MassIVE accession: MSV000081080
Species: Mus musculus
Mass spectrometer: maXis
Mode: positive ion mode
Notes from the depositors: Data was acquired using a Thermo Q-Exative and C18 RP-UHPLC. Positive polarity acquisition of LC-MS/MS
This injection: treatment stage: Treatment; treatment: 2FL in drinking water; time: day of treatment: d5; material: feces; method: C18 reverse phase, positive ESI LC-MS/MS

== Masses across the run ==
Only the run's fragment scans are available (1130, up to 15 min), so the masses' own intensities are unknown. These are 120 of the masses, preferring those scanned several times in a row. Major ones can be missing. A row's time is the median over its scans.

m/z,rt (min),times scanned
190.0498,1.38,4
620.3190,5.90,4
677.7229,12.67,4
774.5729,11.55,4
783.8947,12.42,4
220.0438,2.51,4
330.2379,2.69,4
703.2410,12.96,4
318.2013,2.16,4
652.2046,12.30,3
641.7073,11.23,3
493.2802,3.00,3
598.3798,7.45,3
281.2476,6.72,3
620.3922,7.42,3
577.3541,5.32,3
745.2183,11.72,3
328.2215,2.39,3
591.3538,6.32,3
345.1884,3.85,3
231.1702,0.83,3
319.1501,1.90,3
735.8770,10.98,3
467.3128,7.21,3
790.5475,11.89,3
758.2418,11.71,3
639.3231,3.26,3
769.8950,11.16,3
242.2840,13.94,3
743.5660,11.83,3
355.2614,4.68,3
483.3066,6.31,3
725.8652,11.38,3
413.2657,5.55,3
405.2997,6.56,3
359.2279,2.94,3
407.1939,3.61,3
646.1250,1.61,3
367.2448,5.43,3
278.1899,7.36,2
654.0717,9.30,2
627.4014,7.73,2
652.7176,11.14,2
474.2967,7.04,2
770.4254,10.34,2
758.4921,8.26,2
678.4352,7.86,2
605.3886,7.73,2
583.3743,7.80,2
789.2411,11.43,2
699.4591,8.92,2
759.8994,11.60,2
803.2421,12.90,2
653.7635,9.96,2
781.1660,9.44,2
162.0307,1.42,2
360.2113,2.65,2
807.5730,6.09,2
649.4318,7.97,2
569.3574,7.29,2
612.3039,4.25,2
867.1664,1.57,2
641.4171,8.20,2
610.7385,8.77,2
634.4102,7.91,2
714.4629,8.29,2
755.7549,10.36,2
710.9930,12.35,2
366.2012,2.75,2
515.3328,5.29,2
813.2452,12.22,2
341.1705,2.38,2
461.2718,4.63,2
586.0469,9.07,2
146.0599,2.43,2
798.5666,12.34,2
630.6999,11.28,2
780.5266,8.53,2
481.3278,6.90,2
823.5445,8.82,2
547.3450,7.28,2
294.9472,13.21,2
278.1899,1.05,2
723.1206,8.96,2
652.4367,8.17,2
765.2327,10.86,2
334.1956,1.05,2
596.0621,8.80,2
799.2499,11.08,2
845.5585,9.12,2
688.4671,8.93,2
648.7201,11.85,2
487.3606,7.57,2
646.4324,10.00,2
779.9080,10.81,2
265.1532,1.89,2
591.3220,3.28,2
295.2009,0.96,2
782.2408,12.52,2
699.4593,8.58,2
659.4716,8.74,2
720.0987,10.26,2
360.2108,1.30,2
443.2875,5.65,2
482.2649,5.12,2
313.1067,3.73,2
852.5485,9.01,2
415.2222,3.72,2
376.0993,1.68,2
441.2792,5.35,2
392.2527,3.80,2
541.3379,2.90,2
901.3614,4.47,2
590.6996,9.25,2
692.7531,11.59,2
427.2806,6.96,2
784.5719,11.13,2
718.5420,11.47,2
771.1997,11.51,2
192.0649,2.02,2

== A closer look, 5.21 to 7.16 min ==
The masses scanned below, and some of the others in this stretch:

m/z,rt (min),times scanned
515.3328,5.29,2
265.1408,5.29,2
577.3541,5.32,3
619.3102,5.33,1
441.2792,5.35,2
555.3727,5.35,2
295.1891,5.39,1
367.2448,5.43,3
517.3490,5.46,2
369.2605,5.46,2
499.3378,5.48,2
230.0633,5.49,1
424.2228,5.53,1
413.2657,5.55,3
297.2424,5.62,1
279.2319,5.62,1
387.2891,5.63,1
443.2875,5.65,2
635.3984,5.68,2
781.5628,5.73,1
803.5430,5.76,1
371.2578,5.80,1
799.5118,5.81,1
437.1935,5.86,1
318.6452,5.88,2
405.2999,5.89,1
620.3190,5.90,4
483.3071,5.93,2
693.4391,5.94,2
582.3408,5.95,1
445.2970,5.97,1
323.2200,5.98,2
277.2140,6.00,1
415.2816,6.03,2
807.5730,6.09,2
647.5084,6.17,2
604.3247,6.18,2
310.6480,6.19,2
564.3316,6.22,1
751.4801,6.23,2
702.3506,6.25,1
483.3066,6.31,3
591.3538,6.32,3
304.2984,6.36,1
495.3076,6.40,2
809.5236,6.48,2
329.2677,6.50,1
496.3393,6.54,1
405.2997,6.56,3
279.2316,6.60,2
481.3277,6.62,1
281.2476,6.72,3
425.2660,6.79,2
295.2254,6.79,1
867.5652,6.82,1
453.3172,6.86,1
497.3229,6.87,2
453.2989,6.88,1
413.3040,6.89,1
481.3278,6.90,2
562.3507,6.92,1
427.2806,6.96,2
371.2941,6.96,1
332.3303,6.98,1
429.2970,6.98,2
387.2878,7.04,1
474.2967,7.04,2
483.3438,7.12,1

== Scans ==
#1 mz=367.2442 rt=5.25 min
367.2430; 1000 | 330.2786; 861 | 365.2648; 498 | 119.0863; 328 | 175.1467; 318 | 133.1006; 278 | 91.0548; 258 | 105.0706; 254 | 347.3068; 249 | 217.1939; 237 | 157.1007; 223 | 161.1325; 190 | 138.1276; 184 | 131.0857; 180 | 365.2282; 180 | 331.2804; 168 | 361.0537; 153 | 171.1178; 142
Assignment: Fragments with one fitting formula: 171.1178 C13H15+, 161.1325 C12H17+, 138.1276 C9H16N+, 131.0857 C10H11+, 119.0863 C9H11+, 105.0706 C8H9+, 91.0548 C7H7+. Often a marker: 91.0548 (benzyl or tropylium); isomers are possible. No confident formula. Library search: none.

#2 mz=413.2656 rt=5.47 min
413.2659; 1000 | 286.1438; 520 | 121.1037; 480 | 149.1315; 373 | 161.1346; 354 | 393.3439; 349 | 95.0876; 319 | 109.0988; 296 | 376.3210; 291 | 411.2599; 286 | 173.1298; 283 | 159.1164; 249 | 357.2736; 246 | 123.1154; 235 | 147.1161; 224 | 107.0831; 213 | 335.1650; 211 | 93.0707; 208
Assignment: The ion is C24H38NaO4+. A better scan would help confirm this.

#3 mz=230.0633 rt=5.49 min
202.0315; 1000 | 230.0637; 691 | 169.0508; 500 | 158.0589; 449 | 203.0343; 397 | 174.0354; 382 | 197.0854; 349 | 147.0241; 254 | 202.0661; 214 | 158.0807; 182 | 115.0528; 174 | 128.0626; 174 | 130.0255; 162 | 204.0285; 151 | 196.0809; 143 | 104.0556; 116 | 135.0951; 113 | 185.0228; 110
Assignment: Tentative composition C13H12NOS+.

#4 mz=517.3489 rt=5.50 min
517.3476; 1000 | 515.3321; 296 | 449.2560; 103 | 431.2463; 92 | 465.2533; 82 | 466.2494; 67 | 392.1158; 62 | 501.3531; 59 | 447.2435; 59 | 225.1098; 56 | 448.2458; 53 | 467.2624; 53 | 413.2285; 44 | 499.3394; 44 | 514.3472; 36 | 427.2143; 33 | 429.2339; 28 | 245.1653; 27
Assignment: Neutral losses: H2O to 499.3394. No confident formula. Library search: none.

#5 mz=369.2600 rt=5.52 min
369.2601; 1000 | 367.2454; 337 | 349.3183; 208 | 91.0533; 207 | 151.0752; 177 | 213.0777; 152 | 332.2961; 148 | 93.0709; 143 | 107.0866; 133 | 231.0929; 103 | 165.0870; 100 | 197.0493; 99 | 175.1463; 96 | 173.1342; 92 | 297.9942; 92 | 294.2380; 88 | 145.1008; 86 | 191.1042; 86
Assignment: Tentative composition C19H38NaO5+. Another ion of the same compound would help confirm this.

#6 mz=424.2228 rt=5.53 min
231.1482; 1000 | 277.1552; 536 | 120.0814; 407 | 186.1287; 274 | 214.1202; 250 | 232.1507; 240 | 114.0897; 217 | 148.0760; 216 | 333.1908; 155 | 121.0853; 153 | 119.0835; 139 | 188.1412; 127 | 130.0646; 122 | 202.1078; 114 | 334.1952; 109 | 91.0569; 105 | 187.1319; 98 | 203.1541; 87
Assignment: Tentative composition C24H30N3O4+.
Annotated peaks:
- 277.1552: C15H21N2O3+ (loss of C9H9NO)
- 231.1482: C14H19N2O+ (loss of C10H11NO3)
- 203.1541: C13H19N2+
- 202.1078: C9H16NO4+
- 186.1287: C13H16N+
- 148.0760: C9H10NO+
- 130.0646: C9H8N+
- 120.0814: C8H10N+

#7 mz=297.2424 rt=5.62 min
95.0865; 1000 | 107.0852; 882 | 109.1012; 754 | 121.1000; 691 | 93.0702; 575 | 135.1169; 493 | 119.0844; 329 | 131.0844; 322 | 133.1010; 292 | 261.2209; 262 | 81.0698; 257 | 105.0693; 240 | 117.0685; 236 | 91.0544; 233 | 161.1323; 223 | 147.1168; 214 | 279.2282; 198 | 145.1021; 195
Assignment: The ion is C18H33O3+.
Annotated peaks:
- 261.2209: C18H29O+ (loss of 2 H2O)
- 161.1323: C12H17+
- 147.1168: C11H15+
- 145.1021: C11H13+
- 135.1169: C10H15+ (loss of C8H18O3)
- 133.1010: C10H13+
- 131.0844: C10H11+
- 121.1000: C9H13+ (loss of C9H20O3)
- 119.0844: C9H11+
- 117.0685: C9H9+
- 109.1012: C8H13+ (loss of C10H20O3)
- 107.0852: C8H11+ (loss of C10H22O3)
- 105.0693: C8H9+
- 95.0865: C7H11+
- 93.0702: C7H9+
- 91.0544: C7H7+
- 81.0698: C6H9+

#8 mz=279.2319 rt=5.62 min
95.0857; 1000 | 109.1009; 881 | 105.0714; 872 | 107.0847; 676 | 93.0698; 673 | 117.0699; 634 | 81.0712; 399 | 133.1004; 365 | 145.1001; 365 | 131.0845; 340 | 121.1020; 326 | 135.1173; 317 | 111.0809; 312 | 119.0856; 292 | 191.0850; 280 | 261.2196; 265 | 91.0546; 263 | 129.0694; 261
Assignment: The ion is C18H31O2+.
Annotated peaks:
- 261.2196: C18H29O+ (loss of H2O)
- 145.1001: C11H13+
- 135.1173: C10H15+ (loss of C8H16O2)
- 133.1004: C10H13+ (loss of C8H18O2)
- 131.0845: C10H11+
- 129.0694: C10H9+
- 121.1020: C9H13+ (loss of C9H18O2)
- 119.0856: C9H11+ (loss of C9H20O2)
- 117.0699: C9H9+
- 111.0809: C7H11O+ (loss of C11H20O)
- 109.1009: C8H13+ (loss of C10H18O2)
- 107.0847: C8H11+ (loss of C10H20O2)
- 95.0857: C7H11+ (loss of C11H20O2)
- 93.0698: C7H9+ (loss of C11H22O2)
- 91.0546: C7H7+ (loss of C11H24O2)
- 81.0712: C6H9+ (loss of C12H22O2)

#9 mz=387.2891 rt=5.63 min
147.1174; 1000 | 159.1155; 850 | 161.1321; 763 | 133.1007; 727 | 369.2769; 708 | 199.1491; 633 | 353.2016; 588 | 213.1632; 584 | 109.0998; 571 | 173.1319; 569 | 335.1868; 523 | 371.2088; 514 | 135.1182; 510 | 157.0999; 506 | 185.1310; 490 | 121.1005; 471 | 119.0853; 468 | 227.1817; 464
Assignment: Formula only (level 4): ion C25H39O3+; adduct uncertain.
Annotated peaks:
- 369.2769: C25H37O2+ (loss of H2O)
- 213.1632: C16H21+ (loss of C9H18O3)
- 199.1491: C15H19+ (loss of C10H20O3)
- 185.1310: C14H17+
- 173.1319: C13H17+
- 161.1321: C12H17+
- 159.1155: C12H15+
- 157.0999: C12H13+
- 147.1174: C11H15+
- 133.1007: C10H13+
- 121.1005: C9H13+
- 119.0853: C9H11+
- 109.0998: C8H13+

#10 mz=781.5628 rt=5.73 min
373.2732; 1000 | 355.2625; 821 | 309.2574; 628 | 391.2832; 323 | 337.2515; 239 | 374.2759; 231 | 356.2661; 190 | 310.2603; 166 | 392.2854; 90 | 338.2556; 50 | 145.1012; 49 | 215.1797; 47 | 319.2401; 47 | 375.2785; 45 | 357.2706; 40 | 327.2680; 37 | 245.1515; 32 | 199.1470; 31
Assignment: The ion is C48H77O8+.
Annotated peaks:
- 391.2832: C24H39O4+
- 373.2732: C24H37O3+
- 355.2625: C24H35O2+
- 337.2515: C24H33O+
- 319.2401: C24H31+
- 309.2574: C23H33+
- 215.1797: C16H23+
- 145.1012: C11H13+

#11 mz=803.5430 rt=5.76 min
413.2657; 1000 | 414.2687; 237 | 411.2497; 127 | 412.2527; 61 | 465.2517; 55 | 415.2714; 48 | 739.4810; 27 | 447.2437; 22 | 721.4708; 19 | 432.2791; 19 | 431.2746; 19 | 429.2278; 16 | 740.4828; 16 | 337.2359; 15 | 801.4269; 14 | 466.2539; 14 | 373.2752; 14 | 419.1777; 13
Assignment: The ion is C48H76NaO8+. Likely class: Steroids and steroid derivatives.
Annotated peaks:
- 465.2517: C25H37O8+

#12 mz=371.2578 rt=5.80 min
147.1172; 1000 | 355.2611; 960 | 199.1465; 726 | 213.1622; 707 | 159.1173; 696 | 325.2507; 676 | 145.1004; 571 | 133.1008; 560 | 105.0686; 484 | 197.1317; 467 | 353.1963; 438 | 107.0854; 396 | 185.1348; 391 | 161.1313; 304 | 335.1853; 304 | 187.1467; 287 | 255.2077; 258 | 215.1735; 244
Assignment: The ion is C24H35O3+.
Annotated peaks:
- 325.2507: C23H33O+ (loss of CH2O2)
- 213.1622: C16H21+ (loss of C8H14O3)
- 199.1465: C15H19+ (loss of C9H16O3)
- 197.1317: C15H17+ (loss of C9H18O3)
- 187.1467: C14H19+ (loss of C10H16O3)
- 161.1313: C12H17+
- 159.1173: C12H15+
- 147.1172: C11H15+
- 145.1004: C11H13+
- 133.1008: C10H13+
- 107.0854: C8H11+
- 105.0686: C8H9+
Structure candidates, most likely first:
- 3,12-Diketocholanic acid, CC(CCC(=O)O)C1CCC2C3CCC4CC(=O)CCC4(C)C3CC(=O)C12C as [M+H-H2O]+: 28%
- 3-alpha-7-beta-12-keto, CC(CCC(=O)O)C1CCC2C3C(O)CC4CC(O)CCC4(C)C3CC(=O)C12C as [M+H-2H2O]+: 9%
- not listed: 63%

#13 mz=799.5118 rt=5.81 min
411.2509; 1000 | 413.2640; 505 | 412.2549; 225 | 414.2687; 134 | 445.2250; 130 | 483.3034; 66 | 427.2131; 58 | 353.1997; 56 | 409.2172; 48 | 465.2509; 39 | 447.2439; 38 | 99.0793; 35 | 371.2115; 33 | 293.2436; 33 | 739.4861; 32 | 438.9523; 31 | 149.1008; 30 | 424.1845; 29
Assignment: Tentative composition C48H72NaO8+.
Annotated peaks:
- 445.2250: C25H33O7+
- 427.2131: C25H31O6+
- 413.2640: C24H38NaO4+

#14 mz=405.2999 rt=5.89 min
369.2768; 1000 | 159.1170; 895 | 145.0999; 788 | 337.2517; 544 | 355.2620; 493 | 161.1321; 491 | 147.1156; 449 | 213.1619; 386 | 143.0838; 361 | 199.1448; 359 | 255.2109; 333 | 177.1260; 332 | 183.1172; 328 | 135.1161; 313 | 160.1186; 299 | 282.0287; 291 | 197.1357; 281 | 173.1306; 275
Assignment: The ion is C25H41O4+.
Annotated peaks:
- 369.2768: C25H37O2+ (loss of 2 H2O)
- 355.2620: C24H35O2+
- 337.2517: C24H33O+
- 255.2109: C19H27+ (loss of C6H14O4)
- 213.1619: C16H21+ (loss of C9H20O4)
- 183.1172: C14H15+
- 177.1260: C12H17O+
- 161.1321: C12H17+
- 159.1170: C12H15+
- 147.1156: C11H15+
- 145.0999: C11H13+
- 135.1161: C10H15+
Structure candidates, most likely first:
- 7b-Hydroxy-3-oxo-5b-cholan-24-oate, COC(=O)CCC(C)C1CCC2C3C(O)CC4CC(=O)CCC4(C)C3CCC12C as [M+H]+: 15%
- COC(=O)CCC(C)C1CCC2C3CC(=O)C4CC(O)CCC4(C)C3CCC12C as [M+H]+: 4%
- COC(=O)CCC(C)C1CCC2C3C(O)C(O)C4CC(O)CCC4(C)C3CCC12C as [M+H-H2O]+: 4%
- not listed: 77%

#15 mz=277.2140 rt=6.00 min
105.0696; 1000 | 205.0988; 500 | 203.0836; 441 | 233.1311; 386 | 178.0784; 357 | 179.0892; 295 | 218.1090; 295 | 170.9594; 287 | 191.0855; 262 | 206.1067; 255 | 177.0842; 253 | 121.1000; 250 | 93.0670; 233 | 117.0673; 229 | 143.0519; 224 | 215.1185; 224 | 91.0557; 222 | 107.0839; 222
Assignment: Tentative composition C18H29O2+. A better scan would help confirm this. Much of the strong signal is not assigned to this ion.

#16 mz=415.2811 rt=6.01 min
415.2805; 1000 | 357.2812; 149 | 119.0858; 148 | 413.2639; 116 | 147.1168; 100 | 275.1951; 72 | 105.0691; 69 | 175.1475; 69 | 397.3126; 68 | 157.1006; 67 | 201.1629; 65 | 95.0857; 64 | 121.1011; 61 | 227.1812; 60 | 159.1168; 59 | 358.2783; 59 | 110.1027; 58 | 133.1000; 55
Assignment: Ion C24H40NaO4+, likely [M+Na]+ of C24H40O4; structure open.
Annotated peaks:
- 415.2805: C24H40NaO4+ precursor
- 357.2812: C24H37O2+
- 227.1812: C17H23+
- 175.1475: C13H19+
- 159.1168: C12H15+
- 157.1006: C12H13+
- 147.1168: C11H15+
- 121.1011: C9H13+
- 119.0858: C9H11+
- 105.0691: C8H9+
- 95.0857: C7H11+
Structure candidates for C24H40O4 [M+Na]+, most likely first:
- Deoxycholic acid, CC(CCC(=O)O)C1CCC2C3CCC4CC(O)CCC4(C)C3CC(O)C12C: 20%
- CC(CCC(=O)O)C1CC(O)C2C3CCC4CC(O)CCC4(C)C3CCC12C: 9%
- 1beta,3alpha-Dihydroxy-5beta-cholan-24-oic Acid, CC(CCC(=O)O)C1CCC2C3CCC4CC(O)CC(O)C4(C)C3CCC12C: 8%
- CC(CCC(=O)O)C1CCC2C3CCC4CC(O)CCC4(C)C3C(O)CC12C: 8%
- Hyodeoxycholic acid, CC(CCC(=O)O)C1CCC2C3CC(O)C4CC(O)CCC4(C)C3CCC12C: 6%
- not listed: 49%

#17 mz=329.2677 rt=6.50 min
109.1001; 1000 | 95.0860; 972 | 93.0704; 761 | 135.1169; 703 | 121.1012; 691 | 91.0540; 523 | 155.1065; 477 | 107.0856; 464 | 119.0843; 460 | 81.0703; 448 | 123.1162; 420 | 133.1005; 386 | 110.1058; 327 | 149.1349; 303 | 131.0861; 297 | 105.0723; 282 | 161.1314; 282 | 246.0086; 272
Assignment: Ion C19H37O4+, likely [M+H]+ of C19H36O4; structure open.
Annotated peaks:
- 161.1314: C12H17+
- 155.1065: C9H15O2+ (loss of C10H22O2)
- 135.1169: C10H15+
- 133.1005: C10H13+
- 131.0861: C10H11+
- 123.1162: C9H15+
- 121.1012: C9H13+
- 119.0843: C9H11+
- 109.1001: C8H13+
- 107.0856: C8H11+
- 95.0860: C7H11+
- 93.0704: C7H9+
- 91.0540: C7H7+
- 81.0703: C6H9+
Structure candidates for C19H36O4 [M+H]+, most likely first:
- methyl 8-[3-(2-hydroxyoctyl)oxiran-2-yl]octanoate, CCCCCCC(O)CC1OC1CCCCCCCC(=O)OC: 6%
- CCCCCC1OC1CCC(O)CCCCCCCC(=O)OC: 5%
- 8-[3-(8-methoxyoctyl)oxiran-2-yl]octanoic acid, COCCCCCCCCC1OC1CCCCCCCC(=O)O: 4%
- methyl 8-[3-(8-hydroxyoctyl)oxiran-2-yl]octanoate, COC(=O)CCCCCCCC1OC1CCCCCCCCO: 3%
- not listed: 82%

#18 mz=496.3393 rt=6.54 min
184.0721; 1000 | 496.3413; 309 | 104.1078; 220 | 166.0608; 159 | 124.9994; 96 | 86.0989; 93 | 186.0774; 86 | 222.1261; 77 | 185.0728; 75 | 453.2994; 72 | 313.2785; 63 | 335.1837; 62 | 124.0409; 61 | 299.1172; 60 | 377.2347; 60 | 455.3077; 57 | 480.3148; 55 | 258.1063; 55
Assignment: LPC 16:0, C24H50NO7P, [M+H]+; lysophosphatidylcholine by its class-specific fragments.
Annotated peaks:
- 496.3413: C24H51NO7P+ precursor
- 453.2994: C22H46O7P+ (loss of C2H5N)
- 184.0721: C5H15NO4P+
- 124.9994: C2H6O4P+
- 104.1078: C5H14NO+

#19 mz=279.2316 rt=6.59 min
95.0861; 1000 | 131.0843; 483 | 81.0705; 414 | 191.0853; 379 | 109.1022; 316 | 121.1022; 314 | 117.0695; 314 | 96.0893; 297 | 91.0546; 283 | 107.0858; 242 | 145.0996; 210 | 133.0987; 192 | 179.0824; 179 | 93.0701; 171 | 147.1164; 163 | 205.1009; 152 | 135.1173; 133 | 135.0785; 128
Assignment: The ion is C18H31O2+.
Annotated peaks:
- 147.1164: C11H15+ (loss of C7H16O2)
- 135.1173: C10H15+ (loss of C8H16O2)
- 131.0843: C10H11+
- 121.1022: C9H13+ (loss of C9H18O2)
- 117.0695: C9H9+
- 109.1022: C8H13+ (loss of C10H18O2)
- 107.0858: C8H11+ (loss of C10H20O2)
- 95.0861: C7H11+ (loss of C11H20O2)
- 93.0701: C7H9+ (loss of C11H22O2)
- 91.0546: C7H7+ (loss of C11H24O2)
- 81.0705: C6H9+ (loss of C12H22O2)

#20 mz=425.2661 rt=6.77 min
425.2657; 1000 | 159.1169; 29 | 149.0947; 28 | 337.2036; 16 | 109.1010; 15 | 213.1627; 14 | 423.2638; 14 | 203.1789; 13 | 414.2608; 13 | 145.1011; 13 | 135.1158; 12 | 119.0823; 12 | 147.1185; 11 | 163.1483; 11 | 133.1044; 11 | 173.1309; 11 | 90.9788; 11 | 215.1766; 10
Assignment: Tentative composition C25H38NaO4+. A better scan would help confirm this.
Annotated peaks:
- 203.1789: C15H23+
- 163.1483: C12H19+
- 159.1169: C12H15+
- 145.1011: C11H13+
- 135.1158: C10H15+
- 109.1010: C8H13+
- 90.9788: C3NaO2+

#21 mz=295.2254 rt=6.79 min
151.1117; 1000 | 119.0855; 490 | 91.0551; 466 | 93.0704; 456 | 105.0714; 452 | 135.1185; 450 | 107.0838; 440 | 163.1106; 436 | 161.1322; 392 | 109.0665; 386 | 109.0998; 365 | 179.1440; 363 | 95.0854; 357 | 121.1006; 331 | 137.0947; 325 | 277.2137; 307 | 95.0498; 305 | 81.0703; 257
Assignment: The ion is C18H31O3+.
Annotated peaks:
- 179.1440: C12H19O+ (loss of C6H12O2)
- 163.1106: C11H15O+ (loss of C7H16O2)
- 161.1322: C12H17+ (loss of C6H14O3)
- 151.1117: C10H15O+ (loss of C8H16O2)
- 121.1006: C9H13+ (loss of C9H18O3)
- 119.0855: C9H11+ (loss of C9H20O3)
- 109.0998: C8H13+ (loss of C10H18O3)
- 95.0854: C7H11+
- 95.0498: C6H7O+
- 93.0704: C7H9+
- 91.0551: C7H7+
- 81.0703: C6H9+

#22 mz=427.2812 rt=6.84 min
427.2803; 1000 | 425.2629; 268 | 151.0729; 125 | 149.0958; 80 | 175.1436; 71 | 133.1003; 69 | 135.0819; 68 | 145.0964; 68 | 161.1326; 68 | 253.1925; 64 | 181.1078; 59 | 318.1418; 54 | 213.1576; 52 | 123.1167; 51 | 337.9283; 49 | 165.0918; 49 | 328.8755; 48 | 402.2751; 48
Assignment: The ion is C25H40NaO4+. Another ion of the same compound would help confirm this.

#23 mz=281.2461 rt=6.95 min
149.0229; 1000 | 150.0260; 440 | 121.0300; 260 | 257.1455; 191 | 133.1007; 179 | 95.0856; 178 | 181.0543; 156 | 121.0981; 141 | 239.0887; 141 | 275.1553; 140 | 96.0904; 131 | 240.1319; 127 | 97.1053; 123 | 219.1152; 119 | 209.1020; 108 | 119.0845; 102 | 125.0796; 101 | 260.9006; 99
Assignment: Tentative composition C18H33O2+. A better scan would help confirm this. Much of the strong signal is not assigned to this ion.

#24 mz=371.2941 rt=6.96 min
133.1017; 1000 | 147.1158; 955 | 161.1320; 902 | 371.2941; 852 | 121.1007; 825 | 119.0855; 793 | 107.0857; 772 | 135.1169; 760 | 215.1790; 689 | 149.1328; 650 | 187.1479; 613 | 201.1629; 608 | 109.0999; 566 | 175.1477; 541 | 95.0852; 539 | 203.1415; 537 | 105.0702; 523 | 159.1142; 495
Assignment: The ion is C25H39O2+.
Annotated peaks:
- 371.2941: C25H39O2+ precursor
- 215.1790: C16H23+ (loss of C9H16O2)
- 203.1415: C14H19O+ (loss of C11H20O)
- 201.1629: C15H21+ (loss of C10H18O2)
- 187.1479: C14H19+ (loss of C11H20O2)
- 175.1477: C13H19+ (loss of C12H20O2)
- 161.1320: C12H17+
- 149.1328: C11H17+
- 147.1158: C11H15+
- 135.1169: C10H15+
- 133.1017: C10H13+
- 121.1007: C9H13+
- 119.0855: C9H11+
- 109.0999: C8H13+
- 107.0857: C8H11+
- 105.0702: C8H9+
- 95.0852: C7H11+

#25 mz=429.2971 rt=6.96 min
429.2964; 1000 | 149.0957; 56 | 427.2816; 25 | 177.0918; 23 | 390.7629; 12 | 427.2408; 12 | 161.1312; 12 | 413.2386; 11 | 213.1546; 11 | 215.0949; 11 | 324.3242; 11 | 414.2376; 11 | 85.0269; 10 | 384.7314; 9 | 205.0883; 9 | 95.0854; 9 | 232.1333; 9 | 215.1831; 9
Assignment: Tentative composition C27H41O4+. A better scan would help confirm this.

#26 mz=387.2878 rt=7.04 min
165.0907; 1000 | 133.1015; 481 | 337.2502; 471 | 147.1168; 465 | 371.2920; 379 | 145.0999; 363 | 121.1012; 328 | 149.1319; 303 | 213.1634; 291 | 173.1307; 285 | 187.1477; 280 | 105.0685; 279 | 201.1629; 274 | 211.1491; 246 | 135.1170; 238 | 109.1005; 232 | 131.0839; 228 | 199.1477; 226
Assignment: The ion is C25H39O3+. Likely class: Steroids and steroid derivatives.
Annotated peaks:
- 337.2502: C24H33O+
- 213.1634: C16H21+ (loss of C9H18O3)
- 211.1491: C16H19+ (loss of C9H20O3)
- 201.1629: C15H21+ (loss of C10H18O3)
- 199.1477: C15H19+ (loss of C10H20O3)
- 187.1477: C14H19+
- 165.0907: C10H13O2+
- 149.1319: C11H17+
- 147.1168: C11H15+
- 145.0999: C11H13+
- 135.1170: C10H15+
- 133.1015: C10H13+
- 121.1012: C9H13+
- 109.1005: C8H13+

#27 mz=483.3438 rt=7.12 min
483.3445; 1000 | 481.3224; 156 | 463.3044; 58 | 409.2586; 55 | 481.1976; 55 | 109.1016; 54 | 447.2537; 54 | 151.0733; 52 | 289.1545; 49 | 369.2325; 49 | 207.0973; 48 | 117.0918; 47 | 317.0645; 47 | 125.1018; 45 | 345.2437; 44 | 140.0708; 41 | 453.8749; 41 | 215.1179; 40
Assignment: Fragments with one fitting formula: 117.0918 C6H13O2+, 109.1016 C8H13+. No confident formula. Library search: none.

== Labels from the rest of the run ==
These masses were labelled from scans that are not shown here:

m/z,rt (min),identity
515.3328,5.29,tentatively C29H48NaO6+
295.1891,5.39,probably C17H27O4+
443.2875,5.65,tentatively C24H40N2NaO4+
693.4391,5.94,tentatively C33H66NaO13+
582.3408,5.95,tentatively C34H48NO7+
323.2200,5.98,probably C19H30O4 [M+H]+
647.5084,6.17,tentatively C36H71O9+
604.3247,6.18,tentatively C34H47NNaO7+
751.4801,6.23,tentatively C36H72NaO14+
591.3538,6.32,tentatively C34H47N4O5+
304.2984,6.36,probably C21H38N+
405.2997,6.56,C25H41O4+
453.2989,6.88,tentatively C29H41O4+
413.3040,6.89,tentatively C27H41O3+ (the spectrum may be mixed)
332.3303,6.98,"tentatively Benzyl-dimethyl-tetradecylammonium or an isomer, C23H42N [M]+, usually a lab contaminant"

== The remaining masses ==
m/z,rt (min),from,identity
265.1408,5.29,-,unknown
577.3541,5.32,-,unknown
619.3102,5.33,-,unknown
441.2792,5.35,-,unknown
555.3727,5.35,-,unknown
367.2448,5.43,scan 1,unknown
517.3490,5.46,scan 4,unknown
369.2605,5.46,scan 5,tentatively C19H38NaO5+
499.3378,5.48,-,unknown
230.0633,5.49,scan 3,tentatively C13H12NOS+
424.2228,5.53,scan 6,tentatively C24H30N3O4+
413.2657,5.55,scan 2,probably C24H38NaO4+
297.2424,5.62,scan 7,C18H33O3+
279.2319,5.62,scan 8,C18H31O2+
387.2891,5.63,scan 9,C25H39O3+
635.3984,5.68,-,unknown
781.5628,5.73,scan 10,C48H77O8+
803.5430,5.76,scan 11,C48H76NaO8+
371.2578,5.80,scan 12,C24H35O3+
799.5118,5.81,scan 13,tentatively C48H72NaO8+
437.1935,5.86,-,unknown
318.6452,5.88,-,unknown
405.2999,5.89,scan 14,C25H41O4+
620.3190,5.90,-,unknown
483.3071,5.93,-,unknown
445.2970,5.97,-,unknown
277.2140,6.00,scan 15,tentatively C18H29O2+ (the spectrum may be mixed)
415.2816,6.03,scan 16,probably C24H40O4 [M+Na]+
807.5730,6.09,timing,probably [2M+Na]+ of the molecule that gives 415.2816 (C24H40O4)
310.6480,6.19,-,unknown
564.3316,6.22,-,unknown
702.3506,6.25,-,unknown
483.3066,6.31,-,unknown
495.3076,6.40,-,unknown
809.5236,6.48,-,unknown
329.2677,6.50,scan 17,probably C19H36O4 [M+H]+
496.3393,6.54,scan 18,"LPC 16:0, C24H50NO7P [M+H]+"
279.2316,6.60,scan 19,C18H31O2+
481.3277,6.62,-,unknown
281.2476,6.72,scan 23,tentatively C18H33O2+ (the spectrum may be mixed)
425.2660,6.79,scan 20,tentatively C25H38NaO4+
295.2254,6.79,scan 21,C18H31O3+
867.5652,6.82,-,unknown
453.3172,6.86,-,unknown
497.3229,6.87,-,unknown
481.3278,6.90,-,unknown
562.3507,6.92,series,"likely an ethoxylated polymer, one of a series with steps of C2H4O"
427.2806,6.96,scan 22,probably C25H40NaO4+
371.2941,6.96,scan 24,C25H39O2+
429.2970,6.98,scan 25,tentatively C27H41O4+
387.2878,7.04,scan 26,C25H39O3+
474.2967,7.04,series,"likely an ethoxylated polymer, one of a series with steps of C2H4O"
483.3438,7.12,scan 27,unknown

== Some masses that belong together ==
- At 6.03 min, 2 masses probably come from one molecule, C24H40O4: 415.2816 [M+Na]+ and 807.5730 [2M+Na]+.